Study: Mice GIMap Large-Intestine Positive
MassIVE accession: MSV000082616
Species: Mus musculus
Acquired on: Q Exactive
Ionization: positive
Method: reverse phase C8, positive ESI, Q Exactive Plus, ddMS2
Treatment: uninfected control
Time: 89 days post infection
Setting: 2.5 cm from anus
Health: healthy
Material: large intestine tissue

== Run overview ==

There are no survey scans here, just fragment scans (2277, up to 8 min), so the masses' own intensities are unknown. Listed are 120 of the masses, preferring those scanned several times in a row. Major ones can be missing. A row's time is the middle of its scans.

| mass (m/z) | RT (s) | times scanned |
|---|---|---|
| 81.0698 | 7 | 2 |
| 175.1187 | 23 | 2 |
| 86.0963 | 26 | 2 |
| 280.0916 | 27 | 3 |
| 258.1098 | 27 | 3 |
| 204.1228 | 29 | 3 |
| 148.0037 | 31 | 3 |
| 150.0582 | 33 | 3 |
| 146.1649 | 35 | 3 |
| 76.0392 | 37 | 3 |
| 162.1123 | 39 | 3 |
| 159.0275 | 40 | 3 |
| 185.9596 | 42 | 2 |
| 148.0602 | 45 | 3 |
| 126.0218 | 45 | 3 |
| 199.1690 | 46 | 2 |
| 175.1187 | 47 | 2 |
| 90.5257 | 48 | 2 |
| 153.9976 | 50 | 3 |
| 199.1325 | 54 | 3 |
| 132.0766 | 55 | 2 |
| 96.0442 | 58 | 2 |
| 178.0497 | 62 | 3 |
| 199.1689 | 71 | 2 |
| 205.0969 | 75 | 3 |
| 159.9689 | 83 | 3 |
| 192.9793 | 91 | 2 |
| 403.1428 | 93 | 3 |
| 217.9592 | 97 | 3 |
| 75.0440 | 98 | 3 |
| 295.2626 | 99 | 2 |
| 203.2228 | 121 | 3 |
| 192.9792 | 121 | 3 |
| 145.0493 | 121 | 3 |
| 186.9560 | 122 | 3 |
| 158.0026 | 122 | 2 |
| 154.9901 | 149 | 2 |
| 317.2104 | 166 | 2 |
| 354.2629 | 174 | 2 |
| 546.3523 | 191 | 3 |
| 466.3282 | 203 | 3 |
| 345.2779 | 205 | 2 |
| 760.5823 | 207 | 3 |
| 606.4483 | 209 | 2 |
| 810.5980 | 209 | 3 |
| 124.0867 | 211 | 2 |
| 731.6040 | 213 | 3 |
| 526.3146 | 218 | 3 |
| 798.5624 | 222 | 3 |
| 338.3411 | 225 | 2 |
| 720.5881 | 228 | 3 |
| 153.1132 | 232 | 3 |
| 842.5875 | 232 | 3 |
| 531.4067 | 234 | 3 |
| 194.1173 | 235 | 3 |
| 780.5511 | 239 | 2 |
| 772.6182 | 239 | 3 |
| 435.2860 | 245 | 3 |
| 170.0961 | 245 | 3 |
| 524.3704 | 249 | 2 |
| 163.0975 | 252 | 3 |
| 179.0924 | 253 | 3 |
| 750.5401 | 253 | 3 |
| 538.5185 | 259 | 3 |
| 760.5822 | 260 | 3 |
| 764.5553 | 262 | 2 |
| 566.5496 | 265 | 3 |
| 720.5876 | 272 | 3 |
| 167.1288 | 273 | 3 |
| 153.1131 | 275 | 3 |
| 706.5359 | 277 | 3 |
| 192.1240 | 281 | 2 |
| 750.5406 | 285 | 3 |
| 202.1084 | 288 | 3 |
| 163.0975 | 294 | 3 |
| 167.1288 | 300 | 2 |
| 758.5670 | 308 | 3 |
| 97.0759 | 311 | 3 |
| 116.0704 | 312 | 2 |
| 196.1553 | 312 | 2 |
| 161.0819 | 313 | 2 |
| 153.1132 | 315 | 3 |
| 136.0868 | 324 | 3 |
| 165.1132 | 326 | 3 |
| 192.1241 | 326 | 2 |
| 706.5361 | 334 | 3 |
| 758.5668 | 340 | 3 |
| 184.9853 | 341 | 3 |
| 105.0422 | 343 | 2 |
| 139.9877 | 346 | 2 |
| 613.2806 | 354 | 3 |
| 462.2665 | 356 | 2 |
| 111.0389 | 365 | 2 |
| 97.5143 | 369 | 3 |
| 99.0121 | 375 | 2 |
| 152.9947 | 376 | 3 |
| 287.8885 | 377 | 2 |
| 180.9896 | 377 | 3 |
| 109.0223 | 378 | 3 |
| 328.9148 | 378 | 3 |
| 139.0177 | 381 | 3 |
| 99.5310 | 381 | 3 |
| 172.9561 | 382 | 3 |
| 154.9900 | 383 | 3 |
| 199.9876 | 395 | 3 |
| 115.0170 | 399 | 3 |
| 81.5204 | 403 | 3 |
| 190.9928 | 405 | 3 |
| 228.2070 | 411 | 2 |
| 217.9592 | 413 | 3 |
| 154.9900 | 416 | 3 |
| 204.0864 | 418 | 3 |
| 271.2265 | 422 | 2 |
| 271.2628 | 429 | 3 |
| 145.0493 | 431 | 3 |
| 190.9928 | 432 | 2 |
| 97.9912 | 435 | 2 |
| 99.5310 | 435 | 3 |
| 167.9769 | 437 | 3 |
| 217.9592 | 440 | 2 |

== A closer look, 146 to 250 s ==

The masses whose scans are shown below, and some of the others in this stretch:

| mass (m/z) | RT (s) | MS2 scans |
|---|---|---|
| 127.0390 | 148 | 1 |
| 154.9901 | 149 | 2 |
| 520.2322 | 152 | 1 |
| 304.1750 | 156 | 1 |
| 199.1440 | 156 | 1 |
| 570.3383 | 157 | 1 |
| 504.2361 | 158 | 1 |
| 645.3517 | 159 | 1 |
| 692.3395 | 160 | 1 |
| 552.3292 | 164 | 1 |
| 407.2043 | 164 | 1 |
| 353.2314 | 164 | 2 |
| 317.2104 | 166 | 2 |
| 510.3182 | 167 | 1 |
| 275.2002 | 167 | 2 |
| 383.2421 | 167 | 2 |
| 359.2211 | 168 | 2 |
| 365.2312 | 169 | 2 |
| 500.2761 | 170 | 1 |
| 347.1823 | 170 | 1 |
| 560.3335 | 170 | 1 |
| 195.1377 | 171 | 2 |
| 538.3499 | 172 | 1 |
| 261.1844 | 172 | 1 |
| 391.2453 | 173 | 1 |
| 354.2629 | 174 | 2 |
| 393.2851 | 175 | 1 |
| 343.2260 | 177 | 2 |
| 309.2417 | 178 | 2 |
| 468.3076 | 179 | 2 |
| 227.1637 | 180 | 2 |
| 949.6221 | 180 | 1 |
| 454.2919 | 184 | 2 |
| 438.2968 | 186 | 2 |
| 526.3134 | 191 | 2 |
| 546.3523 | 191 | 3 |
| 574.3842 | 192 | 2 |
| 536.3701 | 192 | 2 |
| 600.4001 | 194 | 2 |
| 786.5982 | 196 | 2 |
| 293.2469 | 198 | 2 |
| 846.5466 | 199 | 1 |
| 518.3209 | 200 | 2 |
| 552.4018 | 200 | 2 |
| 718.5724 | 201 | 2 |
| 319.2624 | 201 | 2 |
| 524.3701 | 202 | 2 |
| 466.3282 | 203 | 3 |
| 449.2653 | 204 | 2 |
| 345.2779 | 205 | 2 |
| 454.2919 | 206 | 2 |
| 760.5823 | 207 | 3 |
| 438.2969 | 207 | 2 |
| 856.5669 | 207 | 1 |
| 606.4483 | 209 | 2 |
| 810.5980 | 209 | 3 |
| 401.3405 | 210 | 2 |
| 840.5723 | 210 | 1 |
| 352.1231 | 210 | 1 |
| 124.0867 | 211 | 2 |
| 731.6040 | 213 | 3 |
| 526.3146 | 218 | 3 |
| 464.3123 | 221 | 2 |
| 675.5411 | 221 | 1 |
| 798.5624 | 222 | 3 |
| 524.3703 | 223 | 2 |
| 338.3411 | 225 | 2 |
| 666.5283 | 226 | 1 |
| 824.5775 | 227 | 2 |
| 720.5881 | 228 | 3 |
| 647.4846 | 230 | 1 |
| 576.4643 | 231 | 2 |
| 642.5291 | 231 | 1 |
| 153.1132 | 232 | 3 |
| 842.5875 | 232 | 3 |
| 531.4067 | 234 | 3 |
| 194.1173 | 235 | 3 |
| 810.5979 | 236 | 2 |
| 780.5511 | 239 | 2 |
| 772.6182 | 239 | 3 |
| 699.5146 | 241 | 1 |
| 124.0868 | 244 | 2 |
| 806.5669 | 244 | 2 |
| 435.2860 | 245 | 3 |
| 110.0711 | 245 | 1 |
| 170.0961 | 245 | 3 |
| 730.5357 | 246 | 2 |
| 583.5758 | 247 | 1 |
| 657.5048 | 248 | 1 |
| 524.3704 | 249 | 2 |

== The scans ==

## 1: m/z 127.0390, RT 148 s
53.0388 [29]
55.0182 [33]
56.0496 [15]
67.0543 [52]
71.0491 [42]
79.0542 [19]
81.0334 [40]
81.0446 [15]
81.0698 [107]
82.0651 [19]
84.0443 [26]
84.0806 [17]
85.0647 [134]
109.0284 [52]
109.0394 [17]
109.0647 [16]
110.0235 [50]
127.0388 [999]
Mass differences fit H2O to 109.0284, CH2O2 to 81.0334, C2H2O3 to 53.0388. Small ions: 109.0284 C6H5O2+, 81.0446 C4H5N2+, 81.0334 C5H5O+, 79.0542 C6H7+, 71.0491 C4H7O+, 67.0543 C5H7+, 55.0182 C3H3O+, 53.0388 C4H5+.

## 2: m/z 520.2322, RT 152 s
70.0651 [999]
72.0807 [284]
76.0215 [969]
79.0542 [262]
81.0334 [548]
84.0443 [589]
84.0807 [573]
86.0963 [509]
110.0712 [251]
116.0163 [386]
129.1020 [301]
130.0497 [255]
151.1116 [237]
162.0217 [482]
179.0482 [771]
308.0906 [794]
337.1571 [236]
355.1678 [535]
Ion formula probably C22H38N3O9S+. Confidence 0.58.
Peak assignments:
70.0651 C4H8N+
72.0807 C4H10N+
76.0215 C2H6NS+
79.0542 C6H7+
81.0334 C5H5O+
84.0443 C4H6NO+
84.0807 C5H10N+
86.0963 C5H12N+
110.0712 C5H8N3+
116.0163 C4H6NOS+
129.1020 C6H13N2O+
130.0497 C5H8NO3+
151.1116 C10H15O+
162.0217 C5H8NO3S+
308.0906 C10H18N3O6S+
337.1571 C17H25N2O3S+ (loss of C5H13NO6)
355.1678 C17H27N2O4S+ (loss of C5H11NO5)
Structure candidates for C22H37N3O9S [M+H]+, most likely first:
CCCCCC(O)C(O)C=CC(CC=O)SCC(NC(=O)CCC(N)C(=O)O)C(=O)NCC(=O)O (in silico), p=8%
CCCCCC(O)C=CC(O)C(CC=O)SCC(NC(=O)CCC(N)C(=O)O)C(=O)NCC(=O)O (in silico), p=3%
none of these, p=89%

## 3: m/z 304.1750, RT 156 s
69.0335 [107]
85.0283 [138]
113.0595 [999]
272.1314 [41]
Ion C14H26NO6+, likely [M+NH4]+ of C14H22O6; structure open. Confidence 0.77.
Peak assignments:
69.0335 C4H5O+
85.0283 C4H5O2+
113.0595 C6H9O2+ (loss of C8H17NO4)
Structure candidates for C14H22O6 [M+NH4]+, most likely first:
C=C(C)C(=O)OCCOCCOCCOC(=O)C(=C)C, p=46%
C=C(COCCOCC(=C)C(=O)OCC)C(=O)OCC, p=4%
none of these, p=50%

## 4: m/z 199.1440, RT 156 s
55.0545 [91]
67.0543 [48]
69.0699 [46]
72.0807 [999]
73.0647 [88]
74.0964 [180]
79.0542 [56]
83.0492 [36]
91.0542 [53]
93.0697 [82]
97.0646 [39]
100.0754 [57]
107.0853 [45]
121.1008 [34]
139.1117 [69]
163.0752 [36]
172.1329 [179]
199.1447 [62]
Ion formula probably C10H19N2O2+. Confidence 0.65.
Peak assignments:
55.0545 C4H7+ (loss of C6H12N2O2)
67.0543 C5H7+ (loss of C5H12N2O2)
69.0699 C5H9+ (loss of C5H10N2O2)
72.0807 C4H10N+ (loss of C6H9NO2)
73.0647 C4H9O+ (loss of C6H10N2O)
74.0964 C4H12N+ (loss of C6H7NO2)
79.0542 C6H7+ (loss of C4H12N2O2)
91.0542 C7H7+
93.0697 C7H9+ (loss of C3H10N2O2)
100.0754 C5H10NO+ (loss of C5H9NO)
107.0853 C8H11+ (loss of C2H8N2O2)
139.1117 C9H15O+ (loss of CH4N2O)
172.1329 C9H18NO2+ (loss of HCN)
199.1447 C10H19N2O2+ precursor

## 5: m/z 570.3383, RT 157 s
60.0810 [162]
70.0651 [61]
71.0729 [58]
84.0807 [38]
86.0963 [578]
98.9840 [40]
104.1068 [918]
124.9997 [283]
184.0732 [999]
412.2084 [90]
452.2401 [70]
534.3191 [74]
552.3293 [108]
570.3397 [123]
Tentatively the lipid LPC 18:1;O3 (C26H52NO10P, [M+H]+). A better scan would help confirm this. Confidence 0.87.
Peak assignments:
60.0810 C3H10N+
70.0651 C4H8N+
86.0963 C5H12N+
104.1068 C5H14NO+
124.9997 C2H6O4P+
184.0732 C5H15NO4P+
412.2084 C17H35NO8P+ (loss of C9H18O2)
452.2401 C20H39NO8P+ (loss of C6H14O2)
534.3191 C26H49NO8P+ (loss of 2 H2O)
552.3293 C26H51NO9P+ (loss of H2O)
570.3397 C26H53NO10P+ precursor

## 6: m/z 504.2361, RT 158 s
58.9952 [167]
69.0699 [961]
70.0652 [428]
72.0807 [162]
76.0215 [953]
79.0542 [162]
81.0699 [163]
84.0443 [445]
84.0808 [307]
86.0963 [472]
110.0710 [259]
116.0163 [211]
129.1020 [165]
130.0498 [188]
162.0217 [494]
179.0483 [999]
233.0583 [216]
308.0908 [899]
Ion C22H38N3O8S+, likely [M+H]+ of C22H37N3O8S; structure open. Confidence 0.74. Class: Carboxylic acids and derivatives.
Peak assignments:
58.9952 C2H3S+
69.0699 C5H9+
70.0652 C4H8N+
72.0807 C4H10N+
76.0215 C2H6NS+
79.0542 C6H7+
81.0699 C6H9+
84.0443 C4H6NO+
84.0808 C5H10N+
86.0963 C5H12N+
110.0710 C5H8N3+
116.0163 C4H6NOS+
129.1020 C6H13N2O+
130.0498 C5H8NO3+
162.0217 C5H8NO3S+
233.0583 C8H13N2O4S+
308.0908 C10H18N3O6S+ (loss of C12H20O2)

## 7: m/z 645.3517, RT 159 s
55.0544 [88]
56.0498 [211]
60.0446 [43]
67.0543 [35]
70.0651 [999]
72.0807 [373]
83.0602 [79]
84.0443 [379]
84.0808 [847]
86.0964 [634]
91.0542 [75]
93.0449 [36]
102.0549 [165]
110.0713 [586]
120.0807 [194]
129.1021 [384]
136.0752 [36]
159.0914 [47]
Ion formula probably C30H53N4O9S+. Another ion of the same compound would help confirm this. Confidence 0.81.
Peak assignments:
55.0544 C4H7+
56.0498 C3H6N+
60.0446 C2H6NO+
70.0651 C4H8N+
72.0807 C4H10N+
83.0602 C4H7N2+
84.0443 C4H6NO+
84.0808 C5H10N+
86.0964 C5H12N+
91.0542 C7H7+
102.0549 C4H8NO2+
110.0713 C5H8N3+
120.0807 C8H10N+
129.1021 C6H13N2O+
159.0914 C10H11N2+

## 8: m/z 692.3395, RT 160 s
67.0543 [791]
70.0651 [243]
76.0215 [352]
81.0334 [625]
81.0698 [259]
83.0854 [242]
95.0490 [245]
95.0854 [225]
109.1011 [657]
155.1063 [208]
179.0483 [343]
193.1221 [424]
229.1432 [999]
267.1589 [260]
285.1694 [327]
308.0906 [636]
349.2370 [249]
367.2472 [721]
Small ions: 155.1063 C9H15O2+, 109.1011 C8H13+, 95.0854 C7H11+, 95.0490 C6H7O+, 83.0854 C6H11+, 81.0698 C6H9+, 81.0334 C5H5O+, 70.0651 C4H8N+, 67.0543 C5H7+. Candidate ion formulas, none certain: C37H51NNaO10+ 0.08.

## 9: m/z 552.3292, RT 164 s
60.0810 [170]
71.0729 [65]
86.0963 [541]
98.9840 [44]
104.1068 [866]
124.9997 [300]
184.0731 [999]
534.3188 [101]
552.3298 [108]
Tentatively the lipid LPC 18:2;O2 (C26H50NO9P, [M+H]+). Confidence 0.90.
Peak assignments:
60.0810 C3H10N+
86.0963 C5H12N+
98.9840 H4O4P+
104.1068 C5H14NO+
124.9997 C2H6O4P+
184.0731 C5H15NO4P+
534.3188 C26H49NO8P+ (loss of H2O)
552.3298 C26H51NO9P+ precursor

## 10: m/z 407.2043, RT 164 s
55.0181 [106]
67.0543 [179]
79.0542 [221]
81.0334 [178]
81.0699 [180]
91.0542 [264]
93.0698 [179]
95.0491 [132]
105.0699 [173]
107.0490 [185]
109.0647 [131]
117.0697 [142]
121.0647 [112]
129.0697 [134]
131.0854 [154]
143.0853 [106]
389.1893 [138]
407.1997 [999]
Small ions: 143.0853 C11H11+, 131.0854 C10H11+, 129.0697 C10H9+, 121.0647 C8H9O+, 117.0697 C9H9+, 109.0647 C7H9O+, 107.0490 C7H7O+, 105.0699 C8H9+, 95.0491 C6H7O+, 93.0698 C7H9+, 91.0542 C7H7+, 81.0699 C6H9+, 81.0334 C5H5O+, 79.0542 C6H7+, 67.0543 C5H7+, 55.0181 C3H3O+. Candidate ion formulas, none certain: C22H31O7+ 0.23.

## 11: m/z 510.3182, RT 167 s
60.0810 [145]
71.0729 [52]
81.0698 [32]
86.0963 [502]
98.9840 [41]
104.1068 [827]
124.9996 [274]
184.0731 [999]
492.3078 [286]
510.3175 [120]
Tentatively the lipid LPC 16:1;O (C24H48NO8P, [M+H]+). Confidence 0.96.
Peak assignments:
60.0810 C3H10N+
86.0963 C5H12N+
98.9840 H4O4P+
104.1068 C5H14NO+
124.9996 C2H6O4P+
184.0731 C5H15NO4P+
492.3078 C24H47NO7P+ (loss of H2O)
510.3175 C24H49NO8P+ precursor

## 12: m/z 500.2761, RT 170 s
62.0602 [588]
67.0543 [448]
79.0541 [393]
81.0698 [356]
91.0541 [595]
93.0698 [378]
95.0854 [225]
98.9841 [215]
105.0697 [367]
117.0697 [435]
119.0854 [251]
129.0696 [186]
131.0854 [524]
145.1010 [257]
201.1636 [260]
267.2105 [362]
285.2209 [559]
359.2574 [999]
Likely the lipid LPE 20:5 (C25H42NO7P, [M+H]+). Confidence 0.83.
Peak assignments:
62.0602 C2H8NO+
67.0543 C5H7+
79.0541 C6H7+
81.0698 C6H9+
91.0541 C7H7+
93.0698 C7H9+
95.0854 C7H11+
98.9841 H4O4P+
105.0697 C8H9+
117.0697 C9H9+
119.0854 C9H11+
129.0696 C10H9+
131.0854 C10H11+
145.1010 C11H13+
201.1636 C15H21+
267.2105 C20H27+
285.2209 C20H29O+
359.2574 C23H35O3+ (loss of C2H8NO4P)

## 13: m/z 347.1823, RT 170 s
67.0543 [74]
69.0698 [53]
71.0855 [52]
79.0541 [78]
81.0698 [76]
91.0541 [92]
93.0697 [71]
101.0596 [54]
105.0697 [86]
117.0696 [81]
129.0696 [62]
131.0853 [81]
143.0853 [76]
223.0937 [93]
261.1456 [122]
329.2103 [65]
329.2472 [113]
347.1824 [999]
Ion formula probably C18H28NaO5+. Confidence 0.69.
Peak assignments:
67.0543 C5H7+
69.0698 C5H9+
71.0855 C5H11+
79.0541 C6H7+
81.0698 C6H9+
91.0541 C7H7+
93.0697 C7H9+
101.0596 C5H9O2+
105.0697 C8H9+
117.0696 C9H9+
129.0696 C10H9+
131.0853 C10H11+
143.0853 C11H11+
223.0937 C10H16NaO4+ (loss of C8H12O)
261.1456 C14H22NaO3+ (loss of C4H6O2)
347.1824 C18H28NaO5+ precursor

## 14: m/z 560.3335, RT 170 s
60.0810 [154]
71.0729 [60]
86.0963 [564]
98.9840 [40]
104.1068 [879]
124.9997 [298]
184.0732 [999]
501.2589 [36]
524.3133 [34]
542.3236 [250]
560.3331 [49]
Ion C28H51NO8P+, likely [M+H]+ of C28H50NO8P; structure open. Confidence 0.99. Class: Glycerophospholipids.
Peak assignments:
60.0810 C3H10N+
86.0963 C5H12N+
98.9840 H4O4P+
104.1068 C5H14NO+
124.9997 C2H6O4P+
184.0732 C5H15NO4P+
542.3236 C28H49NO7P+ (loss of H2O)
560.3331 C28H51NO8P+ precursor

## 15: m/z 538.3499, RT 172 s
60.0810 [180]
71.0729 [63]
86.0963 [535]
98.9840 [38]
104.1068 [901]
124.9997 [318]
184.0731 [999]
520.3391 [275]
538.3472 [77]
Likely the lipid LPC 18:1;O (C26H52NO8P, [M+H]+). Confidence 0.90.
Peak assignments:
60.0810 C3H10N+
86.0963 C5H12N+
104.1068 C5H14NO+
124.9997 C2H6O4P+
184.0731 C5H15NO4P+
520.3391 C26H51NO7P+ (loss of H2O)
538.3472 C26H53NO8P+ precursor

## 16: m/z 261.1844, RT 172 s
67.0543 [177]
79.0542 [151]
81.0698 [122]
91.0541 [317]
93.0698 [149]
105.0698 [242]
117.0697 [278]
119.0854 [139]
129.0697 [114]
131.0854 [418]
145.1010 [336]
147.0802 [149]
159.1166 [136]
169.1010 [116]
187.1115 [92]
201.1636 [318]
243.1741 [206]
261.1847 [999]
Tentatively the lipid FA 17:4;O (C17H26O3, [M+H-H2O]+). Confidence 0.53.
Peak assignments:
67.0543 C5H7+ (loss of C12H18O2)
79.0542 C6H7+ (loss of C11H18O2)
81.0698 C6H9+ (loss of C11H16O2)
91.0541 C7H7+ (loss of C10H18O2)
93.0698 C7H9+ (loss of C10H16O2)
105.0698 C8H9+ (loss of C9H16O2)
117.0697 C9H9+ (loss of C8H16O2)
119.0854 C9H11+ (loss of C8H14O2)
129.0697 C10H9+ (loss of C7H16O2)
131.0854 C10H11+ (loss of C7H14O2)
145.1010 C11H13+ (loss of C6H12O2)
147.0802 C10H11O+ (loss of C7H14O)
159.1166 C12H15+ (loss of C5H10O2)
187.1115 C13H15O+ (loss of C4H10O)
201.1636 C15H21+ (loss of C2H4O2)
243.1741 C17H23O+ (loss of H2O)
261.1847 C17H25O2+ precursor

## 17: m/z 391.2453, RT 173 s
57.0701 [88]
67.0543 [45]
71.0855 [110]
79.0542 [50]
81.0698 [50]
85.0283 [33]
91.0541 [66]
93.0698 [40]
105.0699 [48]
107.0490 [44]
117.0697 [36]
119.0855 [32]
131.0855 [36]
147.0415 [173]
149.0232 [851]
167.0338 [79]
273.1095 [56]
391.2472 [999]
Ion formula probably C21H36NaO5+. Confidence 0.78.
Peak assignments:
57.0701 C4H9+
67.0543 C5H7+
71.0855 C5H11+
79.0542 C6H7+
81.0698 C6H9+
91.0541 C7H7+
93.0698 C7H9+
105.0699 C8H9+
107.0490 C7H7O+
117.0697 C9H9+
131.0855 C10H11+
147.0415 C7H8NaO2+
149.0232 C8H5O3+
167.0338 C8H7O4+
391.2472 C21H36NaO5+ precursor

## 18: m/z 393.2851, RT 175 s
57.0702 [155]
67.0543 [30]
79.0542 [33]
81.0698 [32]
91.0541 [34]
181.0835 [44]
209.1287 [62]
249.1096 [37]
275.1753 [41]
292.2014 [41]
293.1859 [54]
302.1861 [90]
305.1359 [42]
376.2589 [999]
[M+NH4]+ of C21H33N3O3; best candidate, uncertain: CC(C)(C)C(=O)Nc1cc(NC(=O)C(C)(C)C)cc(NC(=O)C(C)(C)C)c1. Confidence 0.55. Class: Benzene and substituted derivatives.
Peak assignments:
57.0702 C4H9+
209.1287 C11H17N2O2+ (loss of C10H20N2O)
275.1753 C16H23N2O2+ (loss of C5H14N2O)
292.2014 C16H26N3O2+ (loss of C5H11NO)
293.1859 C16H25N2O3+ (loss of C5H12N2)
376.2589 C21H34N3O3+ (loss of NH3)
Structure candidates for C21H33N3O3 [M+NH4]+, most likely first:
CC(C)(C)C(=O)Nc1cc(NC(=O)C(C)(C)C)cc(NC(=O)C(C)(C)C)c1, p=55%
none of these, p=45%

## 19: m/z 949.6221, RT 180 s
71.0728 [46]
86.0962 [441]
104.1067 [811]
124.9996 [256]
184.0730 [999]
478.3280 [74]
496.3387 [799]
Small ions: 104.1067 C5H14NO+, 86.0962 C5H12N+.

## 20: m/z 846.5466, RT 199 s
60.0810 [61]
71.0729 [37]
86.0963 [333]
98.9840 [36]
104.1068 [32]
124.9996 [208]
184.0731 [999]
Tentatively the lipid PC 36:4;O4 (C44H80NO12P, [M+H]+). Confidence 0.51.
Peak assignments:
60.0810 C3H10N+
86.0963 C5H12N+
124.9996 C2H6O4P+
184.0731 C5H15NO4P+

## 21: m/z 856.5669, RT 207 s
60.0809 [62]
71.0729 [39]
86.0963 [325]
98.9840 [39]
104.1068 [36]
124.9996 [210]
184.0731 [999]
Small ions: 86.0963 C5H12N+, 60.0809 C3H10N+.

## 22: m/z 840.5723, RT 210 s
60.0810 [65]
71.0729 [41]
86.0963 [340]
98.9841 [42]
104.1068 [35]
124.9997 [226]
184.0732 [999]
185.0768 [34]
Ion formula probably C44H84NNaO10P+. Another ion of the same compound would help confirm this. Confidence 0.59.
Peak assignments:
60.0810 C3H10N+
86.0963 C5H12N+

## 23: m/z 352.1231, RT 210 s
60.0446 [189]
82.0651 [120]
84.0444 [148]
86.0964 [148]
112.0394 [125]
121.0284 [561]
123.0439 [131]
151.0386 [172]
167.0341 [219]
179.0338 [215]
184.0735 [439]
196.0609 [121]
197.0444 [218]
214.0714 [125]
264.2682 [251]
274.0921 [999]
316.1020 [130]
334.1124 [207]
Mass differences fit H2O to 334.1124, 2 H2O to 316.1020. Small ions: 123.0439 C7H7O2+, 112.0394 C5H6NO2+, 86.0964 C5H12N+, 84.0444 C4H6NO+, 82.0651 C5H8N+, 60.0446 C2H6NO+.

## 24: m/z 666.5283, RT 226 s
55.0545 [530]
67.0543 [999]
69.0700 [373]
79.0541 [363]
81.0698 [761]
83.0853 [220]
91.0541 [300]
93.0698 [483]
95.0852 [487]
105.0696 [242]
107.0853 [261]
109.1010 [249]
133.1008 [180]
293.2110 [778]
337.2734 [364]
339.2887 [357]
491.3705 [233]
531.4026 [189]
Ion formula probably C39H72NO7+. Confidence 0.71.
Peak assignments:
55.0545 C4H7+
67.0543 C5H7+
69.0700 C5H9+
79.0541 C6H7+
81.0698 C6H9+
83.0853 C6H11+
91.0541 C7H7+
93.0698 C7H9+
95.0852 C7H11+
105.0696 C8H9+
107.0853 C8H11+
109.1010 C8H13+
133.1008 C10H13+
293.2110 C18H29O3+
337.2734 C21H37O3+
339.2887 C21H39O3+

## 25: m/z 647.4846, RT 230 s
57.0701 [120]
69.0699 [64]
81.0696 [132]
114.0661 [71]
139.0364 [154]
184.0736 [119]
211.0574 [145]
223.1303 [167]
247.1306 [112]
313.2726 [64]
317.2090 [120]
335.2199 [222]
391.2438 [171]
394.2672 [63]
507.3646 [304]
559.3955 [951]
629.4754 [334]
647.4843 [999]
Ion C37H68NaO7+, likely [M+Na]+ of C37H68O7; structure open. Confidence 0.74.
Peak assignments:
57.0701 C4H9+
69.0699 C5H9+
81.0696 C6H9+
139.0364 C5H8NaO3+
211.0574 C8H12NaO5+
223.1303 C11H20NaO3+
247.1306 C13H20NaO3+
313.2726 C19H37O3+
317.2090 C18H30NaO3+
335.2199 C18H32NaO4+
391.2438 C21H36NaO5+
507.3646 C28H52NaO6+ (loss of C9H16O)
559.3955 C32H56NaO6+ (loss of C5H12O)
629.4754 C37H66NaO6+ (loss of H2O)
647.4843 C37H68NaO7+ precursor

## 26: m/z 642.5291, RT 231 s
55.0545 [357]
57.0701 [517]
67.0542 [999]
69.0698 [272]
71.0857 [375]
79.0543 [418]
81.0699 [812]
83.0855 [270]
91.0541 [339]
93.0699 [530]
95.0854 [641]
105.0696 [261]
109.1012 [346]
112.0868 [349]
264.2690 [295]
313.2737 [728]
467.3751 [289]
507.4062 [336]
Comes out with scan 25, and together they fit one molecule, C37H68O7, as [M+Na]+ there and [M+NH4]+ here. That would make the ion C37H72NO7+.
Peak assignments:
55.0545 C4H7+
57.0701 C4H9+
67.0542 C5H7+
69.0698 C5H9+
71.0857 C5H11+
79.0543 C6H7+
81.0699 C6H9+
83.0855 C6H11+
91.0541 C7H7+
93.0699 C7H9+
95.0854 C7H11+
105.0696 C8H9+
109.1012 C8H13+
264.2690 C18H34N+
313.2737 C19H37O3+

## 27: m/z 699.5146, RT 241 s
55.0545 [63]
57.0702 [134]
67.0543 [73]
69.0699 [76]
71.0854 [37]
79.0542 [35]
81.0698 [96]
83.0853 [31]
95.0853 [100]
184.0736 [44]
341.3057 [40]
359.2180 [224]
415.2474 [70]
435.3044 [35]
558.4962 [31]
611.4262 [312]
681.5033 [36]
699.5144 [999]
Mass differences fit H2O to 681.5033. Candidate ion formulas, none certain: C38H71N2O9+ 0.89. Top candidate: [M+H]+ of C38H70N2O9. If C38H71N2O9+: peaks explained: 681.5033 C38H69N2O8+, 611.4262 C33H59N2O8+, 435.3044 C21H43N2O7+, 359.2180 C17H31N2O6+, 341.3057 C21H41O3+, 95.0853 C7H11+, 83.0853 C6H11+, 81.0698 C6H9+, 79.0542 C6H7+, 71.0854 C5H11+, 69.0699 C5H9+, 67.0543 C5H7+, 57.0702 C4H9+, 55.0545 C4H7+.

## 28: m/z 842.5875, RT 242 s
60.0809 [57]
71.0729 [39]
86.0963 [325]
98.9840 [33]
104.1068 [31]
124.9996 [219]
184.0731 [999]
Tentatively the lipid PC 38:4;O2 (C46H84NO10P, [M+H]+). Confidence 0.69.
Peak assignments:
60.0809 C3H10N+
86.0963 C5H12N+
124.9996 C2H6O4P+
184.0731 C5H15NO4P+

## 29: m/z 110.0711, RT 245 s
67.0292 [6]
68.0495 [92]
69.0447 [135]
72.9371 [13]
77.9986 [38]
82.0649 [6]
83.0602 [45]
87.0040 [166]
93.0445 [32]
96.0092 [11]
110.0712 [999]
Ion formula C5H8N3+; adduct and structure open. Confidence 1.00.
Peak assignments:
68.0495 C4H6N+ (loss of CH2N2)
69.0447 C3H5N2+ (loss of C2H3N)
83.0602 C4H7N2+ (loss of HCN)
93.0445 C5H5N2+ (loss of NH3)
110.0712 C5H8N3+ precursor

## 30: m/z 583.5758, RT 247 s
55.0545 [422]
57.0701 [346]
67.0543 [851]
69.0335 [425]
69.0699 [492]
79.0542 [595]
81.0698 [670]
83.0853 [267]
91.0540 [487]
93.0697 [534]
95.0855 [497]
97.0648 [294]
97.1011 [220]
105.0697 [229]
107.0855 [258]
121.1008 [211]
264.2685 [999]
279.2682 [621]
Tentatively the lipid Cer 36:1;O2 (C36H71NO3, [M+NH4]+). A better scan would help confirm this. Confidence 0.51.
Peak assignments:
55.0545 C4H7+
57.0701 C4H9+
67.0543 C5H7+
69.0335 C4H5O+
69.0699 C5H9+
79.0542 C6H7+
81.0698 C6H9+
83.0853 C6H11+
91.0540 C7H7+
93.0697 C7H9+
95.0855 C7H11+
97.0648 C6H9O+
97.1011 C7H13+
105.0697 C8H9+
107.0855 C8H11+
121.1008 C9H13+
264.2685 C18H34N+
279.2682 C19H35O+

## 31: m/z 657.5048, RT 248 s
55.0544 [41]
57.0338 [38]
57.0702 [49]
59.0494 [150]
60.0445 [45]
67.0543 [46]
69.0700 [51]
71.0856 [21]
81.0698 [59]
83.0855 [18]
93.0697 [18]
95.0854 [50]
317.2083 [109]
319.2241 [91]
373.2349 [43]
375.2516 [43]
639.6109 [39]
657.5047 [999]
Ion formula probably C39H70NaO6+.
Peak assignments:
55.0544 C4H7+
57.0338 C3H5O+
57.0702 C4H9+
59.0494 C3H7O+
67.0543 C5H7+
69.0700 C5H9+
71.0856 C5H11+
81.0698 C6H9+
83.0855 C6H11+
93.0697 C7H9+
95.0854 C7H11+
317.2083 C18H30NaO3+
319.2241 C18H32NaO3+
373.2349 C21H34NaO4+
375.2516 C23H35O4+
657.5047 C39H70NaO6+ precursor

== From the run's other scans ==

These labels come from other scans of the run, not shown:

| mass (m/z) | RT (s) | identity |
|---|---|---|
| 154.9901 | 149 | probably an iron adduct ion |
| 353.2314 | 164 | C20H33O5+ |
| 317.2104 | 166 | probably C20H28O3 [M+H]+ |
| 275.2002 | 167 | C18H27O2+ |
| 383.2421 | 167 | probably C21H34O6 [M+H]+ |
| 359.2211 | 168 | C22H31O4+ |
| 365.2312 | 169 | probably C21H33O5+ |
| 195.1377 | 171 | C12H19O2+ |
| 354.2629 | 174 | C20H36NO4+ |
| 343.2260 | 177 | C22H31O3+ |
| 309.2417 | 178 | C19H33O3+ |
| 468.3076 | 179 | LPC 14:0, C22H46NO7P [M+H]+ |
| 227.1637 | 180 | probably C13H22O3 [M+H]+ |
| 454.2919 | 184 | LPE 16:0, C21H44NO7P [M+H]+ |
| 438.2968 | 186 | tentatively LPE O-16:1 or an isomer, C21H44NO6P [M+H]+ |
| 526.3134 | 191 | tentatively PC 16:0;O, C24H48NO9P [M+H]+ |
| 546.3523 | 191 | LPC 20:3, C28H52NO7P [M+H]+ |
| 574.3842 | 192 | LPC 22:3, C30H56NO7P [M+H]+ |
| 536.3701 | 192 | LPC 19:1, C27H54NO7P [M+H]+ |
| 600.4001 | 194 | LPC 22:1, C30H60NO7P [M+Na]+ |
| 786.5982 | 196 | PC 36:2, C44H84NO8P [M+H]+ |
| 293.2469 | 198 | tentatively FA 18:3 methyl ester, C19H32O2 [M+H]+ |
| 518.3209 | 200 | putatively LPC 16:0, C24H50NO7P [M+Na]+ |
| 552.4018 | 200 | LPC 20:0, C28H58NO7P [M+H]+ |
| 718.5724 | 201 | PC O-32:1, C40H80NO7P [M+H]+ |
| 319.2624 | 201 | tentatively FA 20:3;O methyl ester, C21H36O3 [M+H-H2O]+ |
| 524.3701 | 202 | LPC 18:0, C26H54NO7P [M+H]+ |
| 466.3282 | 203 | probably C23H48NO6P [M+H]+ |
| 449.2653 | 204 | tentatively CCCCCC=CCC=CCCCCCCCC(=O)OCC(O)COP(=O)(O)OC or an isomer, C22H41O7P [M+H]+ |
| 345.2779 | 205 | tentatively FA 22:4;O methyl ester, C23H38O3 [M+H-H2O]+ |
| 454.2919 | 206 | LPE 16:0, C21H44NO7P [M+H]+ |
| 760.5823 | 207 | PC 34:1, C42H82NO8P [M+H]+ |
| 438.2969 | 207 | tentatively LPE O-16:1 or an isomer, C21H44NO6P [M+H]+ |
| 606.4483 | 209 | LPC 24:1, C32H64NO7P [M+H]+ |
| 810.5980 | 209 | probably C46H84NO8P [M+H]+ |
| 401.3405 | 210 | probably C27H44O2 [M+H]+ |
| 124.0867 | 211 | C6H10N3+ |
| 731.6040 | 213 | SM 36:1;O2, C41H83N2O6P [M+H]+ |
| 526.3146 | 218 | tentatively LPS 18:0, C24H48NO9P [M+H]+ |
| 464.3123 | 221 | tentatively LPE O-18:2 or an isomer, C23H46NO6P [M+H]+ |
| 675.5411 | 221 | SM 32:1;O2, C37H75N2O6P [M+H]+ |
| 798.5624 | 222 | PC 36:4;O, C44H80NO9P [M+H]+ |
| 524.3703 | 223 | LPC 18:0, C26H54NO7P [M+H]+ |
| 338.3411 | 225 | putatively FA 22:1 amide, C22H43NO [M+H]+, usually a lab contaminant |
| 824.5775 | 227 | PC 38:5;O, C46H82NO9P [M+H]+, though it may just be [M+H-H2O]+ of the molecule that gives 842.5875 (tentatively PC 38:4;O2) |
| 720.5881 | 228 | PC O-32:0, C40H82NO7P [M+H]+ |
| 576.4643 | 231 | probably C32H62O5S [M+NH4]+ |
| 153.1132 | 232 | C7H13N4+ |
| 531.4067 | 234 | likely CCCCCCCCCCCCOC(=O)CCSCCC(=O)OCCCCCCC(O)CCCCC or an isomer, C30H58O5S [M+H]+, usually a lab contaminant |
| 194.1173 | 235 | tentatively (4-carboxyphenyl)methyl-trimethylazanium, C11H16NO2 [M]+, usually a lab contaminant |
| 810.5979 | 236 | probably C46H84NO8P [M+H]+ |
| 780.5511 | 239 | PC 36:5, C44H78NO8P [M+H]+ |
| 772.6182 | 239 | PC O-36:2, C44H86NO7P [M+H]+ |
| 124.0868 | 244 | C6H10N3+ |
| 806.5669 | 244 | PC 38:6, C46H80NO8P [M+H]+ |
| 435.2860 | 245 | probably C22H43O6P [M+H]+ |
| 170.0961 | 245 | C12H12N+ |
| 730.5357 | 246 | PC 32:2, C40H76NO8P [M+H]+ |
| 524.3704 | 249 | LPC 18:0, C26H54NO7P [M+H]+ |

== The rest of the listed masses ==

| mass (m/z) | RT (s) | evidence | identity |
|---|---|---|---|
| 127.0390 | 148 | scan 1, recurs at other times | no label (perhaps background, or a peak's tail) |
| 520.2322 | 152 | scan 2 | tentatively C22H38N3O9S+ |
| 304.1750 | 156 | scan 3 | probably C14H22O6 [M+NH4]+ |
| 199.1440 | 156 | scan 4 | tentatively C10H19N2O2+ |
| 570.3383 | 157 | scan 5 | tentatively LPC 18:1;O3, C26H52NO10P [M+H]+ |
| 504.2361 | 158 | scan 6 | probably C22H37N3O8S [M+H]+ |
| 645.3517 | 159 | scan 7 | tentatively C30H53N4O9S+ |
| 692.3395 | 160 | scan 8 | no label |
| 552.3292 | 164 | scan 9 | tentatively LPC 18:2;O2, C26H50NO9P [M+H]+ |
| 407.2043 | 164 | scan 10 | no label |
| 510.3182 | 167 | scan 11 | tentatively LPC 16:1;O, C24H48NO8P [M+H]+ |
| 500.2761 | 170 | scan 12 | likely LPE 20:5, C25H42NO7P [M+H]+ |
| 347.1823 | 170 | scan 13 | tentatively C18H28NaO5+ |
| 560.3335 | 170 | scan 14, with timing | probably C28H50NO8P [M+H]+, though it may just be [M+Na]+ of the molecule that gives 538.3499 (likely LPC 18:1;O) |
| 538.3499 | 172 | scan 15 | likely LPC 18:1;O, C26H52NO8P [M+H]+ |
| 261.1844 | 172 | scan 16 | tentatively FA 17:4;O, C17H26O3 [M+H-H2O]+ |
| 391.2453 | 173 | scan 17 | tentatively C21H36NaO5+ |
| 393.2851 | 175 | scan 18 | tentatively CC(C)(C)C(=O)Nc1cc(NC(=O)C(C)(C)C)cc(NC(=O)C(C)(C)C)c1, C21H33N3O3 [M+NH4]+, usually a lab contaminant |
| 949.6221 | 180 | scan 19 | no label |
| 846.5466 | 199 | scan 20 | tentatively PC 36:4;O4, C44H80NO12P [M+H]+ |
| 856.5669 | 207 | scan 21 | no label |
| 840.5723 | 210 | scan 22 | tentatively C44H84NNaO10P+ |
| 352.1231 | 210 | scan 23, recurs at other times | no label (perhaps background, or a peak's tail) |
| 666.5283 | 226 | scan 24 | tentatively C39H72NO7+ |
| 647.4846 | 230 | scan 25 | probably C37H68O7 [M+Na]+ |
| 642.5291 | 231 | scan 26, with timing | probably [M+NH4]+ of the molecule that gives 647.4846 (C37H68O7) |
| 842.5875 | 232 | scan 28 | tentatively PC 38:4;O2, C46H84NO10P [M+H]+ |
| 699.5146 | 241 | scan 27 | no label |
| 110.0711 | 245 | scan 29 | C5H8N3+ |
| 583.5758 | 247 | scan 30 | tentatively Cer 36:1;O2, C36H71NO3 [M+NH4]+ |
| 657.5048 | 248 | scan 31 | tentatively C39H70NaO6+ |

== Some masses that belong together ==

- At 230 s, 2 masses probably come from one molecule, C37H68O7: 647.4846 [M+Na]+ and 642.5291 [M+NH4]+.